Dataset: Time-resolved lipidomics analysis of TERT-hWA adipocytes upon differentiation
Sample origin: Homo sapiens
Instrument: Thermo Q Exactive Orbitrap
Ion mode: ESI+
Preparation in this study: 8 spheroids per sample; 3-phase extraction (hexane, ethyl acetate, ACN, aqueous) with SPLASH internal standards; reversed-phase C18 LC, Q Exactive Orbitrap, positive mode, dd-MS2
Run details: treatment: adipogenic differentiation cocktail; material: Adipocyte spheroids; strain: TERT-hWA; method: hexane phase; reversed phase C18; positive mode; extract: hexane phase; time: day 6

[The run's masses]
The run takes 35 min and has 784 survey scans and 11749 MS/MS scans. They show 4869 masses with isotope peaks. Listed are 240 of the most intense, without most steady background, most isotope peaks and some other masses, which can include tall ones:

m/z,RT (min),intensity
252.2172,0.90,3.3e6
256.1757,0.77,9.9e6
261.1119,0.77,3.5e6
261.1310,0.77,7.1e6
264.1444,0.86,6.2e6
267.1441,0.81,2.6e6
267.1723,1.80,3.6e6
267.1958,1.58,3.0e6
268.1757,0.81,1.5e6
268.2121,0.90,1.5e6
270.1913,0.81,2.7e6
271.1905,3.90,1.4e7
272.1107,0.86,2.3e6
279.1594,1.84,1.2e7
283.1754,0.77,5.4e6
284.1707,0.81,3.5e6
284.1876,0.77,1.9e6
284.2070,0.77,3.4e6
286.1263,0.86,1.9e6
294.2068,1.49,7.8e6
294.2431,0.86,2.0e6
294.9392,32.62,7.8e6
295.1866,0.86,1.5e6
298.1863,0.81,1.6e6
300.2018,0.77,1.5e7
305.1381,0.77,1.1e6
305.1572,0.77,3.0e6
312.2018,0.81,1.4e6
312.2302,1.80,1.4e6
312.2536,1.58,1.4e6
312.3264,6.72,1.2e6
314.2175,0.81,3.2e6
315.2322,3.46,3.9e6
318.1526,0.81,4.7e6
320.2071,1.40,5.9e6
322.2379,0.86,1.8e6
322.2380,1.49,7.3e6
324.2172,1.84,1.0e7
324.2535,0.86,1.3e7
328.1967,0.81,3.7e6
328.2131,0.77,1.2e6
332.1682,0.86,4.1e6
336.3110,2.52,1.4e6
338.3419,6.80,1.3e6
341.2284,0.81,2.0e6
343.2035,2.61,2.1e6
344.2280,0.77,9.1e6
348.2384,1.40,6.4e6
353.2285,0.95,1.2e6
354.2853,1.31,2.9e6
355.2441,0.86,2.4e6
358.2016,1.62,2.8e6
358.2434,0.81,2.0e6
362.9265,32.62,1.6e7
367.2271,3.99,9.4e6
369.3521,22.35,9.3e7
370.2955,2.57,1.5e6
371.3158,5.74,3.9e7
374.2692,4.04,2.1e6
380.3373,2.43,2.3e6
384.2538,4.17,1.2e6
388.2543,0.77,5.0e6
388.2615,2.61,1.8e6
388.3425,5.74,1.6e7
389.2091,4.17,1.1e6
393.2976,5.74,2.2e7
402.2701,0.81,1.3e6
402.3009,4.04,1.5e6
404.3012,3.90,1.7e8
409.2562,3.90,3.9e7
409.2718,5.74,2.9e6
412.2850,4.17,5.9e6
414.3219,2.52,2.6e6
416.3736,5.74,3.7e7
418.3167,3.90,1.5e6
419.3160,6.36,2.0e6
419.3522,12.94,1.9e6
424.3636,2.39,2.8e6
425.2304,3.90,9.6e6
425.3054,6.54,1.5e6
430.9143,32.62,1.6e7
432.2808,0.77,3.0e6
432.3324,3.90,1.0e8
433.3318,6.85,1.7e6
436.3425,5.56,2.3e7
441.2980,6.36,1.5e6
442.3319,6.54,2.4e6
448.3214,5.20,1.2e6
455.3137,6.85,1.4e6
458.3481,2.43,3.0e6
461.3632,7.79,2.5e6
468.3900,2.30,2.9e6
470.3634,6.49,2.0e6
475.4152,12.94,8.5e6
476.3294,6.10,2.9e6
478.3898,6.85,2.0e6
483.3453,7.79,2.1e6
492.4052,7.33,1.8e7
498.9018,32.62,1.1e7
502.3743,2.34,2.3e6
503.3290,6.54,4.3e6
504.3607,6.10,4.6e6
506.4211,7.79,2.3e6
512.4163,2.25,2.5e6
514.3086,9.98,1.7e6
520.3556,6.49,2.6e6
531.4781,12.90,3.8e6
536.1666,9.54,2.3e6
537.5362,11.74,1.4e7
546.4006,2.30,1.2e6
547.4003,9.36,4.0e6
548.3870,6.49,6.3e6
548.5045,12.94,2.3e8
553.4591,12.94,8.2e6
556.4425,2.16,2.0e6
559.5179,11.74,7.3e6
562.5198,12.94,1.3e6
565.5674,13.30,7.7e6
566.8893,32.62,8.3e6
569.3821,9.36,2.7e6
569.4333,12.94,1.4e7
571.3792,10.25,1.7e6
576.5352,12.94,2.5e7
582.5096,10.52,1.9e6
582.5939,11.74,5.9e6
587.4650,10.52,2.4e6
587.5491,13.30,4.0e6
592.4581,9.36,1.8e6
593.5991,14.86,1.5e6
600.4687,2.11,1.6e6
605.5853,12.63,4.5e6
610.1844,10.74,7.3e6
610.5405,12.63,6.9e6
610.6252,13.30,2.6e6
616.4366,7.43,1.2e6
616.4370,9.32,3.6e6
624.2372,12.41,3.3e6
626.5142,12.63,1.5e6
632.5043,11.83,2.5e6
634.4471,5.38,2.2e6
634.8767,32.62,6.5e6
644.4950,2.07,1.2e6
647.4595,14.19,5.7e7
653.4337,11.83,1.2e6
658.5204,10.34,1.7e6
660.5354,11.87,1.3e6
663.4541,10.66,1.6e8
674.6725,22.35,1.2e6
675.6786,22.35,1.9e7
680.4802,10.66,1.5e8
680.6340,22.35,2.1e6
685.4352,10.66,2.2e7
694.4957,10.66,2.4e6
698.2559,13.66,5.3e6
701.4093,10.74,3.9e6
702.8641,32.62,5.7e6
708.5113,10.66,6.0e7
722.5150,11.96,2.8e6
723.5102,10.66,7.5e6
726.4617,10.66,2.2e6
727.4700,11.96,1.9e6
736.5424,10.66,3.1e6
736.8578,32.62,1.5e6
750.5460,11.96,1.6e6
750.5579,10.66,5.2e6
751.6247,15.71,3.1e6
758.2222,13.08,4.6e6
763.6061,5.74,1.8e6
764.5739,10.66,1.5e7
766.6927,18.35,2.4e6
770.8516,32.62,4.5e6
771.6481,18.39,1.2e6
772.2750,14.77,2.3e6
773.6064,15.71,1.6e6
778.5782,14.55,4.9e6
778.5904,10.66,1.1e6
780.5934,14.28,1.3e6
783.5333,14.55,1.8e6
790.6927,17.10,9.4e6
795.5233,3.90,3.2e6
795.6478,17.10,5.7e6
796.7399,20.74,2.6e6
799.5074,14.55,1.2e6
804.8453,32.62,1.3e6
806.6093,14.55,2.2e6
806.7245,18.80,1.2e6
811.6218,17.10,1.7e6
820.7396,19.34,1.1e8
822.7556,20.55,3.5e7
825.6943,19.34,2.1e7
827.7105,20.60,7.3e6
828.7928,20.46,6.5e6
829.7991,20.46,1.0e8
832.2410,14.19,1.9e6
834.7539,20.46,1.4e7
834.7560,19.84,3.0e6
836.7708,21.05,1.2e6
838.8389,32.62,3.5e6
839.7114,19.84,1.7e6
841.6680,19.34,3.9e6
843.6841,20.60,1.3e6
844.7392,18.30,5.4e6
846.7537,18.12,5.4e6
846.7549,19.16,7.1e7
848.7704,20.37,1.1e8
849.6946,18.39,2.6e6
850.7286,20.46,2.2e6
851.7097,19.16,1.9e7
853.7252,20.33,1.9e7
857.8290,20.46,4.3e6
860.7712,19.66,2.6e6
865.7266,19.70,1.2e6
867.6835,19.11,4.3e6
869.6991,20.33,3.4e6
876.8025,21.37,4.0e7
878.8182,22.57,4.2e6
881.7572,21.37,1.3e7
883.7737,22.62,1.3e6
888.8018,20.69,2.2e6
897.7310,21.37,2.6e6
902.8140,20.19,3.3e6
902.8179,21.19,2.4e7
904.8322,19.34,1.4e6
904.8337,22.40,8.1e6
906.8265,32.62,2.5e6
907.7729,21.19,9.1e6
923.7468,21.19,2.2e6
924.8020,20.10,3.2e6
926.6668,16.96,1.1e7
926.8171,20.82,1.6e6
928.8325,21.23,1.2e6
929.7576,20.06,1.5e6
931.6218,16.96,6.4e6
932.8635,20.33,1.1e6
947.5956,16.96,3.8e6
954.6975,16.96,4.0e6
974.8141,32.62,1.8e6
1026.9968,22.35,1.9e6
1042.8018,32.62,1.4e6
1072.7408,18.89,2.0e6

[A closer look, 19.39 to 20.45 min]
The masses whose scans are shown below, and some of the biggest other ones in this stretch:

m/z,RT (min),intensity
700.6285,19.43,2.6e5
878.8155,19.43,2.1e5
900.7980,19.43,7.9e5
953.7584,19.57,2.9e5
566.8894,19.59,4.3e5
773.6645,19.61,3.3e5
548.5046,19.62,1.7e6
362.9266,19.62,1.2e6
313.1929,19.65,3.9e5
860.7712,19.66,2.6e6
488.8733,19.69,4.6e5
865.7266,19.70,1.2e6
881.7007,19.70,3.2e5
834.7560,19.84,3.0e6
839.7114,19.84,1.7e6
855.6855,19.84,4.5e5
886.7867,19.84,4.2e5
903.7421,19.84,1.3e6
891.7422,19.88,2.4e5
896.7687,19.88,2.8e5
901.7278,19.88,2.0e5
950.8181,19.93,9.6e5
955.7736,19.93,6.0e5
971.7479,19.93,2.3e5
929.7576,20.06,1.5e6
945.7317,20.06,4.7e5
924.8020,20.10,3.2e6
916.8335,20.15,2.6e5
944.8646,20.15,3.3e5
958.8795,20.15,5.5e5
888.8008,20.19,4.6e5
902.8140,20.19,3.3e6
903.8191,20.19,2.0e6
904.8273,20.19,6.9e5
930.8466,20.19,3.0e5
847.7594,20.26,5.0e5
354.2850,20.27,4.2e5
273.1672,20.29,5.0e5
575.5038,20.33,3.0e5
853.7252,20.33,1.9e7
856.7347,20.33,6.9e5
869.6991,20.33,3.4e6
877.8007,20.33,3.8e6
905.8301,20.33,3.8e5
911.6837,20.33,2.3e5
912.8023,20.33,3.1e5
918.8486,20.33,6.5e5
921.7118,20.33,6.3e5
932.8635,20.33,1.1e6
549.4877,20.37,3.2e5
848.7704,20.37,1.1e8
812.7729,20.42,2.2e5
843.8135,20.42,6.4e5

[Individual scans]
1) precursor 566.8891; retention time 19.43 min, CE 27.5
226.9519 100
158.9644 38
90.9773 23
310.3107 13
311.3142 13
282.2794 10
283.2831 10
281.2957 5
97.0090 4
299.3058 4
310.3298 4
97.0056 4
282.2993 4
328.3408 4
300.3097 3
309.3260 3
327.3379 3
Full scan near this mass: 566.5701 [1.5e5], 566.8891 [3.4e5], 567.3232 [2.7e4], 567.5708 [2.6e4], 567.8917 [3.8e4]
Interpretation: Likely salt cluster ion.

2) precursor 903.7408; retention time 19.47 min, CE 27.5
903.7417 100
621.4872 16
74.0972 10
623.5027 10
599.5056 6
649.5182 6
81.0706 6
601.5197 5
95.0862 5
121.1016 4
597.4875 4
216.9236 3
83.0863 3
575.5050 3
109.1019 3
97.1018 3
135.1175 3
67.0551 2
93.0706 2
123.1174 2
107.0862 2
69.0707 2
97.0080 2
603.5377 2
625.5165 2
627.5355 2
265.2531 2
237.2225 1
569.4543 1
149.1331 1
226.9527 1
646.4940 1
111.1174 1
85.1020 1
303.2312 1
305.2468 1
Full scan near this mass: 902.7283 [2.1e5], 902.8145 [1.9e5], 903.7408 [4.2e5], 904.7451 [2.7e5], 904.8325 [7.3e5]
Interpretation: Best ion formula, uncertain: C57H100NaO6+.
Assigned peaks: 67.0551 = C5H7+; 69.0707 = C5H9+; 81.0706 = C6H9+; 83.0863 = C6H11+; 85.1020 = C6H13+; 93.0706 = C7H9+; 95.0862 = C7H11+; 97.1018 = C7H13+; 107.0862 = C8H11+; 109.1019 = C8H13+; 111.1174 = C8H15+; 121.1016 = C9H13+; 123.1174 = C9H15+; 135.1175 = C10H15+; 149.1331 = C11H17+; 237.2225 = C16H29O+; 265.2531 = C18H33O+; 303.2312 = C18H32NaO2+; 305.2468 = C18H34NaO2+; 597.4875 = C37H66NaO4+; 601.5197 = C37H70NaO4+; 603.5377 = C39H71O4+; 621.4872 = C39H66NaO4+; 623.5027 = C39H68NaO4+; 649.5182 = C41H70NaO4+; 903.7417 = C57H100NaO6+ precursor

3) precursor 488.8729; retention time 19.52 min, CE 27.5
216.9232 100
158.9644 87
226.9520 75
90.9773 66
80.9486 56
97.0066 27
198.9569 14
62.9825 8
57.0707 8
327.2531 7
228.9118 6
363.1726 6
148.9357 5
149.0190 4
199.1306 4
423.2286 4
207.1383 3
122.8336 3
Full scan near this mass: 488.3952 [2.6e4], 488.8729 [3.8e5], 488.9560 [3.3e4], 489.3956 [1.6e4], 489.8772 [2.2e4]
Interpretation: Likely inorganic or metal-containing ion.

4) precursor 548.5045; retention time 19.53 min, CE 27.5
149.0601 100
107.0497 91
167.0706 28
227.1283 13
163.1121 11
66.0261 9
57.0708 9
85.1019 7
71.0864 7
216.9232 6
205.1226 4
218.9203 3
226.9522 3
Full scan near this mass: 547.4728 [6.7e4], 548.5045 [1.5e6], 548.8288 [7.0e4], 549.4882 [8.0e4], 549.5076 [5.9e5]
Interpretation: Likely Irganox 1076, CCCCCCCCCCCCCCCCCCOC(=O)CCc1cc(C(C)(C)C)c(O)c(C(C)(C)C)c1 or a close isomer (C35H62O3, [M+NH4]+). Class: Fatty Acyls.
Assigned peaks: 57.0708 = C4H9+; 71.0864 = C5H11+; 85.1019 = C6H13+; 107.0497 = C7H7O+; 149.0601 = C9H9O2+; 163.1121 = C11H15O+; 167.0706 = C9H11O3+; 205.1226 = C13H17O2+

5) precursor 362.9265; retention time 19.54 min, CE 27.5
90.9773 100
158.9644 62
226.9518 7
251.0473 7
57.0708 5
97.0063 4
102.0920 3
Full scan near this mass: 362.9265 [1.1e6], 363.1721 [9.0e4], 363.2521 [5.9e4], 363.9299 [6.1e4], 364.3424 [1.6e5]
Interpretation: Likely salt cluster ion.

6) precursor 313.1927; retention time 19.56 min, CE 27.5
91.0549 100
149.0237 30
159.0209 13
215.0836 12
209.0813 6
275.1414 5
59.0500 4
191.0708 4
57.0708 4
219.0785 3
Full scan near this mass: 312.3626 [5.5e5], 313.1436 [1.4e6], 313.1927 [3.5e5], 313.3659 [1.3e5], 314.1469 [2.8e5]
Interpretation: Tentative formulas, best first: C17H30O3P+ 0.15. Low-mass fragments fit 91.0549 C7H7+. Possible markers: 91.0549 (benzyl or tropylium). The spectrum may be mixed.

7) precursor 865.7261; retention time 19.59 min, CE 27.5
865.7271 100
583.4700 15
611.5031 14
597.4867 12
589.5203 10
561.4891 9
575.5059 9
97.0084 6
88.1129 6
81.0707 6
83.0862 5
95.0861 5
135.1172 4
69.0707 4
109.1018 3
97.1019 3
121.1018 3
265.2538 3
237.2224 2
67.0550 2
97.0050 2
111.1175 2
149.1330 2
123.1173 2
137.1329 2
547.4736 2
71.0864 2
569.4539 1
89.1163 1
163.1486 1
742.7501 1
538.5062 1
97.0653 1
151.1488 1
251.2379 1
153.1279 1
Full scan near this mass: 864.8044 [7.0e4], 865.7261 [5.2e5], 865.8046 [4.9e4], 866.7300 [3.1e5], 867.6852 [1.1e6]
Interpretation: Ion formula C54H98NaO6+; adduct and structure open. Class: Glycerolipids. A better scan would help confirm this.
Assigned peaks: 67.0550 = C5H7+; 69.0707 = C5H9+; 71.0864 = C5H11+; 81.0707 = C6H9+; 83.0862 = C6H11+; 95.0861 = C7H11+; 97.0653 = C6H9O+; 97.1019 = C7H13+; 109.1018 = C8H13+; 111.1175 = C8H15+; 121.1018 = C9H13+; 123.1173 = C9H15+; 135.1172 = C10H15+; 137.1329 = C10H17+; 149.1330 = C11H17+; 151.1488 = C11H19+; 153.1279 = C10H17O+; 163.1486 = C12H19+; 237.2224 = C16H29O+; 251.2379 = C17H31O+; 265.2538 = C18H33O+; 575.5059 = C37H67O4+; 597.4867 = C37H66NaO4+; 611.5031 = C38H68NaO4+; 865.7271 = C54H98NaO6+ precursor

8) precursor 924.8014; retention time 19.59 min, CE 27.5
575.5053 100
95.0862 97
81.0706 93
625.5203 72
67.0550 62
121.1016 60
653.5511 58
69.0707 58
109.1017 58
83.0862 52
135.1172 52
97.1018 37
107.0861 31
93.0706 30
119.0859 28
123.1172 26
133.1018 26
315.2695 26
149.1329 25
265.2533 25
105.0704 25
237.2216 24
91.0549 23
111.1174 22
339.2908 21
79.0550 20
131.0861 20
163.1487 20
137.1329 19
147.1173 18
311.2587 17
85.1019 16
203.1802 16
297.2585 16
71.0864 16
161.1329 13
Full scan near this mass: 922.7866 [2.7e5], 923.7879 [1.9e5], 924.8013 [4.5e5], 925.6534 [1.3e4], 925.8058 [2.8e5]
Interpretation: Level 3: TG 56:6 | C59H102O6 | [M+NH4]+. Only the total of carbons and double bonds is known.
Assigned peaks: 67.0550 = C5H7+; 69.0707 = C5H9+; 71.0864 = C5H11+; 79.0550 = C6H7+; 81.0706 = C6H9+; 83.0862 = C6H11+; 85.1019 = C6H13+; 91.0549 = C7H7+; 93.0706 = C7H9+; 95.0862 = C7H11+; 97.1018 = C7H13+; 105.0704 = C8H9+; 107.0861 = C8H11+; 109.1017 = C8H13+; 111.1174 = C8H15+; 119.0859 = C9H11+; 121.1016 = C9H13+; 123.1172 = C9H15+; 131.0861 = C10H11+; 133.1018 = C10H13+; 135.1172 = C10H15+; 137.1329 = C10H17+; 147.1173 = C11H15+; 149.1329 = C11H17+; 161.1329 = C12H17+; 163.1487 = C12H19+; 203.1802 = C15H23+; 237.2216 = C16H29O+; 265.2533 = C18H33O+; 297.2585 = C22H33+; 311.2587 = C19H35O3+; 315.2695 = C22H35O+; 339.2908 = C21H39O3+; 575.5053 = C37H67O4+; 625.5203 = C41H69O4+

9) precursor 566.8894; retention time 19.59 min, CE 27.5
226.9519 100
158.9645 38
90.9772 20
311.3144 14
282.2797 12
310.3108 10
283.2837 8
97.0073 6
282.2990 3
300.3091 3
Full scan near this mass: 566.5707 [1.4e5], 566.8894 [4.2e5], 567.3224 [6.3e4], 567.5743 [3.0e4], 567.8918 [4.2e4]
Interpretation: Likely salt cluster ion.

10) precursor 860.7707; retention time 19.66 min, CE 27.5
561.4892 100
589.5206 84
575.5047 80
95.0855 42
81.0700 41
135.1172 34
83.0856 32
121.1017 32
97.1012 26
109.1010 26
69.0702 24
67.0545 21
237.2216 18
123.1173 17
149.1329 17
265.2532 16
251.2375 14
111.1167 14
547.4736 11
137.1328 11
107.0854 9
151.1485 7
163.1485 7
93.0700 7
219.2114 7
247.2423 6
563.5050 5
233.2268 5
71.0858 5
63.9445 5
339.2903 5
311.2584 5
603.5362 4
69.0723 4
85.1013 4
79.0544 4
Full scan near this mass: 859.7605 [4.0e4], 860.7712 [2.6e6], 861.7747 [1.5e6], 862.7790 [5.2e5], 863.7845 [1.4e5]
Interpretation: Comes out with scan 7, and together they fit one molecule, C54H98O6, as [M+Na]+ there and [M+NH4]+ here. Level 3: TG 51:3 | C54H98O6 | [M+NH4]+. Sum composition; the individual chains are not resolved.
Assigned peaks: 67.0545 = C5H7+; 69.0702 = C5H9+; 71.0858 = C5H11+; 81.0700 = C6H9+; 83.0856 = C6H11+; 93.0700 = C7H9+; 95.0855 = C7H11+; 97.1012 = C7H13+; 107.0854 = C8H11+; 109.1010 = C8H13+; 111.1167 = C8H15+; 121.1017 = C9H13+; 123.1173 = C9H15+; 135.1172 = C10H15+; 137.1328 = C10H17+; 149.1329 = C11H17+; 151.1485 = C11H19+; 163.1485 = C12H19+; 219.2114 = C16H27+; 233.2268 = C17H29+; 237.2216 = C16H29O+; 247.2423 = C18H31+; 251.2375 = C17H31O+; 265.2532 = C18H33O+; 339.2903 = C21H39O3+; 547.4736 = C35H63O4+; 561.4892 = C36H65O4+; 563.5050 = C36H67O4+; 575.5047 = C37H67O4+; 589.5206 = C38H69O4+; 603.5362 = C39H71O4+

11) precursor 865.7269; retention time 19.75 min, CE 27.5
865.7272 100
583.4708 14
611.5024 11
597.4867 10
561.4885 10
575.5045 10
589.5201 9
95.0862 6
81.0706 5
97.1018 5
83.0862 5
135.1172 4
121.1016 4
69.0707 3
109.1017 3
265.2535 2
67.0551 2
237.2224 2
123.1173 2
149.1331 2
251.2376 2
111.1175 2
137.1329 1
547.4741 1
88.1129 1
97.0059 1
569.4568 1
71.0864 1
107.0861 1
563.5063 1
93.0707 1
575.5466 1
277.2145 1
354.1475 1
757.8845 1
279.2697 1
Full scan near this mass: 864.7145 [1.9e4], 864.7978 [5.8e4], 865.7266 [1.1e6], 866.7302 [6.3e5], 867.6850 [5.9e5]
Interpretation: Appears at about the same time as scan 10, and together they fit one molecule, C54H98O6, as [M+NH4]+ there and [M+Na]+ here. That would make the ion C54H98NaO6+.
Assigned peaks: 67.0551 = C5H7+; 69.0707 = C5H9+; 71.0864 = C5H11+; 81.0706 = C6H9+; 83.0862 = C6H11+; 93.0707 = C7H9+; 95.0862 = C7H11+; 97.1018 = C7H13+; 107.0861 = C8H11+; 109.1017 = C8H13+; 111.1175 = C8H15+; 121.1016 = C9H13+; 123.1173 = C9H15+; 135.1172 = C10H15+; 137.1329 = C10H17+; 149.1331 = C11H17+; 237.2224 = C16H29O+; 251.2376 = C17H31O+; 265.2535 = C18H33O+; 277.2145 = C16H30NaO2+; 279.2697 = C19H35O+; 547.4741 = C35H63O4+; 563.5063 = C36H67O4+; 569.4568 = C35H62NaO4+; 583.4708 = C36H64NaO4+; 597.4867 = C37H66NaO4+; 611.5024 = C38H68NaO4+; 865.7272 = C54H98NaO6+ precursor

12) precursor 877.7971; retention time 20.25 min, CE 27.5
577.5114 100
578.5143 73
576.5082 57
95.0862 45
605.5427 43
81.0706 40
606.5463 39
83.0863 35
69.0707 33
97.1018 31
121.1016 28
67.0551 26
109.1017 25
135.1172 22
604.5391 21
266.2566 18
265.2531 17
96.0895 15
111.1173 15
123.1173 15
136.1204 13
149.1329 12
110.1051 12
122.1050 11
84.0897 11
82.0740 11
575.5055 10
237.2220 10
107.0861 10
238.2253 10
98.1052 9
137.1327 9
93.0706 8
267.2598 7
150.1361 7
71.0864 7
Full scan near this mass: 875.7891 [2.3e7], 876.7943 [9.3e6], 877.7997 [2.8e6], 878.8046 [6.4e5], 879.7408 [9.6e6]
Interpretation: Ion formula C54H105N2O6+; adduct and structure open. This ion alone may not settle the call.
Assigned peaks: 67.0551 = C5H7+; 69.0707 = C5H9+; 71.0864 = C5H11+; 81.0706 = C6H9+; 83.0863 = C6H11+; 93.0706 = C7H9+; 95.0862 = C7H11+; 97.1018 = C7H13+; 107.0861 = C8H11+; 109.1017 = C8H13+; 111.1173 = C8H15+; 121.1016 = C9H13+; 123.1173 = C9H15+; 135.1172 = C10H15+; 137.1327 = C10H17+; 149.1329 = C11H17+; 237.2220 = C16H29O+; 265.2531 = C18H33O+; 575.5055 = C37H67O4+; 606.5463 = C38H72NO4+

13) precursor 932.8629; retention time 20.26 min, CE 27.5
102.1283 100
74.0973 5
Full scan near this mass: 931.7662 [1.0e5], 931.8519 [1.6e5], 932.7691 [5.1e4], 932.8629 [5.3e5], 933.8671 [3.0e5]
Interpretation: Best ion formula, uncertain: C59H114NO6+. A better scan would help confirm this.

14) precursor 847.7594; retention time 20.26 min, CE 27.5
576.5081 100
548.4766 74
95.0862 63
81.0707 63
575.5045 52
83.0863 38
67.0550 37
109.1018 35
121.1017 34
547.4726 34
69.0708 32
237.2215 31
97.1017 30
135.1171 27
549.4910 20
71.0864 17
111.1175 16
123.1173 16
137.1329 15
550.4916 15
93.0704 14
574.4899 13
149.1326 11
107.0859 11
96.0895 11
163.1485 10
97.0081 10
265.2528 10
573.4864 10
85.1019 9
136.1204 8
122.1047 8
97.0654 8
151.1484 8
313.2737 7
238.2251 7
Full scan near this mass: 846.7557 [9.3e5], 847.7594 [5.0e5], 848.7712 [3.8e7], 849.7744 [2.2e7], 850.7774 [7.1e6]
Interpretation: Ion formula C53H100NO6+; adduct and structure open. Class: Glycerolipids. The selected precursor is its M+1 isotope peak.

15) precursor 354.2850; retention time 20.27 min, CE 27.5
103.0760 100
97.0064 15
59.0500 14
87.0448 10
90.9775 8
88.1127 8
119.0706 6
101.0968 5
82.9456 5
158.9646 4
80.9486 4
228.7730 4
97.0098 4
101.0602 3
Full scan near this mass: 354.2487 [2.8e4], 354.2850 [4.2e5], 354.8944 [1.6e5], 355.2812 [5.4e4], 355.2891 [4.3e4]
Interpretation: Ion C17H40NO6+, likely [M+NH4]+ of C17H36O6; structure open. Class: Organooxygen compounds.
Chance of each structure for C17H36O6 [M+NH4]+: CCCCOCCOCCOCOCCOCCOCCCC: 0.23; not listed: 0.77
Assigned peaks: 59.0500 = C3H7O+; 87.0448 = C4H7O2+; 101.0968 = C6H13O+; 103.0760 = C5H11O2+; 119.0706 = C5H11O3+

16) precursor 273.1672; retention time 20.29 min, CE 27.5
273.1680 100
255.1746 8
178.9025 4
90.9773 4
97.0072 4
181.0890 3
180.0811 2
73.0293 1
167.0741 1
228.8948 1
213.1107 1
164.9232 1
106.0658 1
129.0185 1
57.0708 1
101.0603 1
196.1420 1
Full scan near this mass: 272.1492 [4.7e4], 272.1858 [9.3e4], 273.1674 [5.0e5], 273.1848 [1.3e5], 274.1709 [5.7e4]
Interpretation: Ion formula C12H26NaO5+; adduct and structure open. This ion alone may not settle the call.

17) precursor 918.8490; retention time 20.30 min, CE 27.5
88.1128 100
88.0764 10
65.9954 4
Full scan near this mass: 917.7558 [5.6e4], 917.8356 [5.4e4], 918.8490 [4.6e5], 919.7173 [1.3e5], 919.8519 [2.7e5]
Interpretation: Low-mass fragments fit 88.1128 C5H14N+, 88.0764 C4H10NO+.

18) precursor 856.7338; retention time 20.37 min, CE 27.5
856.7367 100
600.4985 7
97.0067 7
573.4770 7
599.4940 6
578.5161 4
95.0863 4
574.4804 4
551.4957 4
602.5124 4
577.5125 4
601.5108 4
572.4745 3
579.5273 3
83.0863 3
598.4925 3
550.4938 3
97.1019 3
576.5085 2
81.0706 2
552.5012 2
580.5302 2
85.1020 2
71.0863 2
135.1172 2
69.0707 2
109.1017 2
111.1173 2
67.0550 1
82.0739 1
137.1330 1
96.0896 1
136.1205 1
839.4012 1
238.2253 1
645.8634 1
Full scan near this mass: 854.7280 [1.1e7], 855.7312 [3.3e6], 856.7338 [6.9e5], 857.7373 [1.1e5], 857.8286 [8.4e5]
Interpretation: Low-mass fragments fit 137.1330 C10H17+, 135.1172 C10H15+, 111.1173 C8H15+, 109.1017 C8H13+, 97.1019 C7H13+, 95.0863 C7H11+, 85.1020 C6H13+, 83.0863 C6H11+, 81.0706 C6H9+, 71.0863 C5H11+, 69.0707 C5H9+, 67.0550 C5H7+.

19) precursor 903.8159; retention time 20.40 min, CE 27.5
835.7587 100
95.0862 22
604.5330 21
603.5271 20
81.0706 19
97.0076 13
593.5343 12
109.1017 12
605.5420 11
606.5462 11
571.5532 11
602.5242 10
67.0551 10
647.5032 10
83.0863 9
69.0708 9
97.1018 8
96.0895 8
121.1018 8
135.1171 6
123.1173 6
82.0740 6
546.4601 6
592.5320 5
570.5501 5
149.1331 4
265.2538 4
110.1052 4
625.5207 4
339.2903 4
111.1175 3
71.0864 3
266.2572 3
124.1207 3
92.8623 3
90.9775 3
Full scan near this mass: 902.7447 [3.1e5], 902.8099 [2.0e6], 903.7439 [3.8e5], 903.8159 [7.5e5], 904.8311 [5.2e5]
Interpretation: Ion formula C56H107N2O6+; adduct and structure open. This ion alone may not settle the call.

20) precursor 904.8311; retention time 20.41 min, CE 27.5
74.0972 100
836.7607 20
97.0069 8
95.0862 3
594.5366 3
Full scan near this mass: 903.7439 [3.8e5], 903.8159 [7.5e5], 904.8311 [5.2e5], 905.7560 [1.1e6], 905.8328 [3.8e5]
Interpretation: Best ion formula, uncertain: C57H110NO6+.

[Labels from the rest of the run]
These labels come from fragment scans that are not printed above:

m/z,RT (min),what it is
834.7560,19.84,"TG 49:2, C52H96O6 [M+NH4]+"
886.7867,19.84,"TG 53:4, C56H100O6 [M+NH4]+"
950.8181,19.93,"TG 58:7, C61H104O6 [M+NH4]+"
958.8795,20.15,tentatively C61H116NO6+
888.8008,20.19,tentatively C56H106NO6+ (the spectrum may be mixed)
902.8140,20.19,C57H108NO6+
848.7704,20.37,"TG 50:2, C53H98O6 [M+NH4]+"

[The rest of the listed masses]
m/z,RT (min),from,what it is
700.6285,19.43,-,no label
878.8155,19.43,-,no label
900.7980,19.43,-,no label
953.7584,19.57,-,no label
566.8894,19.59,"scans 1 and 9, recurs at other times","probably a salt cluster ion (perhaps background, or a peak's tail)"
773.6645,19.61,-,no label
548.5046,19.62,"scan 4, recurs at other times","likely Irganox 1076 or an isomer, C35H62O3 [M+NH4]+, usually a lab contaminant (perhaps background, or a peak's tail)"
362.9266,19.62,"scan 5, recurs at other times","probably a salt cluster ion (perhaps background, or a peak's tail)"
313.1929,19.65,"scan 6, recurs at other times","no label (perhaps background, or a peak's tail)"
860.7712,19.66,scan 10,"TG 51:3, C54H98O6 [M+NH4]+"
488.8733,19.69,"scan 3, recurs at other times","probably an inorganic or metal-containing ion (perhaps background, or a peak's tail)"
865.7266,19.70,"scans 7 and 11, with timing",probably [M+Na]+ of the molecule that gives 860.7712 (TG 51:3)
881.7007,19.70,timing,probably [M+K]+ of the molecule that gives 860.7712 (TG 51:3)
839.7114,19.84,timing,probably [M+Na]+ of the molecule that gives 834.7560 (TG 49:2)
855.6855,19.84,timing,probably [M+K]+ of the molecule that gives 834.7560 (TG 49:2)
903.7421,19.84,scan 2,tentatively C57H100NaO6+
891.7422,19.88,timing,probably [M+Na]+ of the molecule that gives 886.7867 (TG 53:4)
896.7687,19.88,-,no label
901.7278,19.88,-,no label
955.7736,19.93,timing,probably [M+Na]+ of the molecule that gives 950.8181 (TG 58:7)
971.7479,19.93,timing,probably [M+K]+ of the molecule that gives 950.8181 (TG 58:7)
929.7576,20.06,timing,probably [M+Na]+ of the molecule that gives 924.8020 (TG 56:6)
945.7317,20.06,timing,probably [M+K]+ of the molecule that gives 924.8020 (TG 56:6)
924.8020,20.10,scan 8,"TG 56:6, C59H102O6 [M+NH4]+"
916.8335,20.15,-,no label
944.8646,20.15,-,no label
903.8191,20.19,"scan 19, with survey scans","probably an isotope peak of 902.8140, and not the ion that its scan alone suggests"
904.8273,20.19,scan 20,tentatively C57H110NO6+
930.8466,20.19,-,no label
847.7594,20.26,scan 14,perhaps an isotope peak of C53H100NO6+
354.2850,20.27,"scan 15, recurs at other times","probably C17H36O6 [M+NH4]+ (perhaps background, or a peak's tail)"
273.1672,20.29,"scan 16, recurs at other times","probably C12H26NaO5+ (perhaps background, or a peak's tail)"
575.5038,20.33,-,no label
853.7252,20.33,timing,probably [M+Na]+ of the molecule that gives 848.7704 (TG 50:2)
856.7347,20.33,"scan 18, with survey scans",probably an isotope peak of 853.7252
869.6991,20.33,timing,probably [M+K]+ of the molecule that gives 848.7704 (TG 50:2)
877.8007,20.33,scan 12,probably C54H105N2O6+
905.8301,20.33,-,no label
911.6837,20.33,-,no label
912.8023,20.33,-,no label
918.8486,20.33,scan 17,no label
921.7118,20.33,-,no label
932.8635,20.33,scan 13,tentatively C59H114NO6+
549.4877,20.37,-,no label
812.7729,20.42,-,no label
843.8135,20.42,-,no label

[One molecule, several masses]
- At 19.66 min, 3 masses probably come from one molecule, TG 51:3 (C54H98O6): 860.7712 [M+NH4]+, 865.7266 [M+Na]+ and 881.7007 [M+K]+.
- At 19.84 min, 3 masses probably come from one molecule, TG 49:2 (C52H96O6): 834.7560 [M+NH4]+, 839.7114 [M+Na]+ and 855.6855 [M+K]+.
- At 19.84 min, 2 masses probably come from one molecule, TG 53:4 (C56H100O6): 886.7867 [M+NH4]+ and 891.7422 [M+Na]+.
- At 19.93 min, 3 masses probably come from one molecule, TG 58:7 (C61H104O6): 950.8181 [M+NH4]+, 955.7736 [M+Na]+ and 971.7479 [M+K]+.
- At 20.10 min, 3 masses probably come from one molecule, TG 56:6 (C59H102O6): 924.8020 [M+NH4]+, 929.7576 [M+Na]+ and 945.7317 [M+K]+.
- At 20.37 min, 3 masses probably come from one molecule, TG 50:2 (C53H98O6): 848.7704 [M+NH4]+, 853.7252 [M+Na]+ and 869.6991 [M+K]+.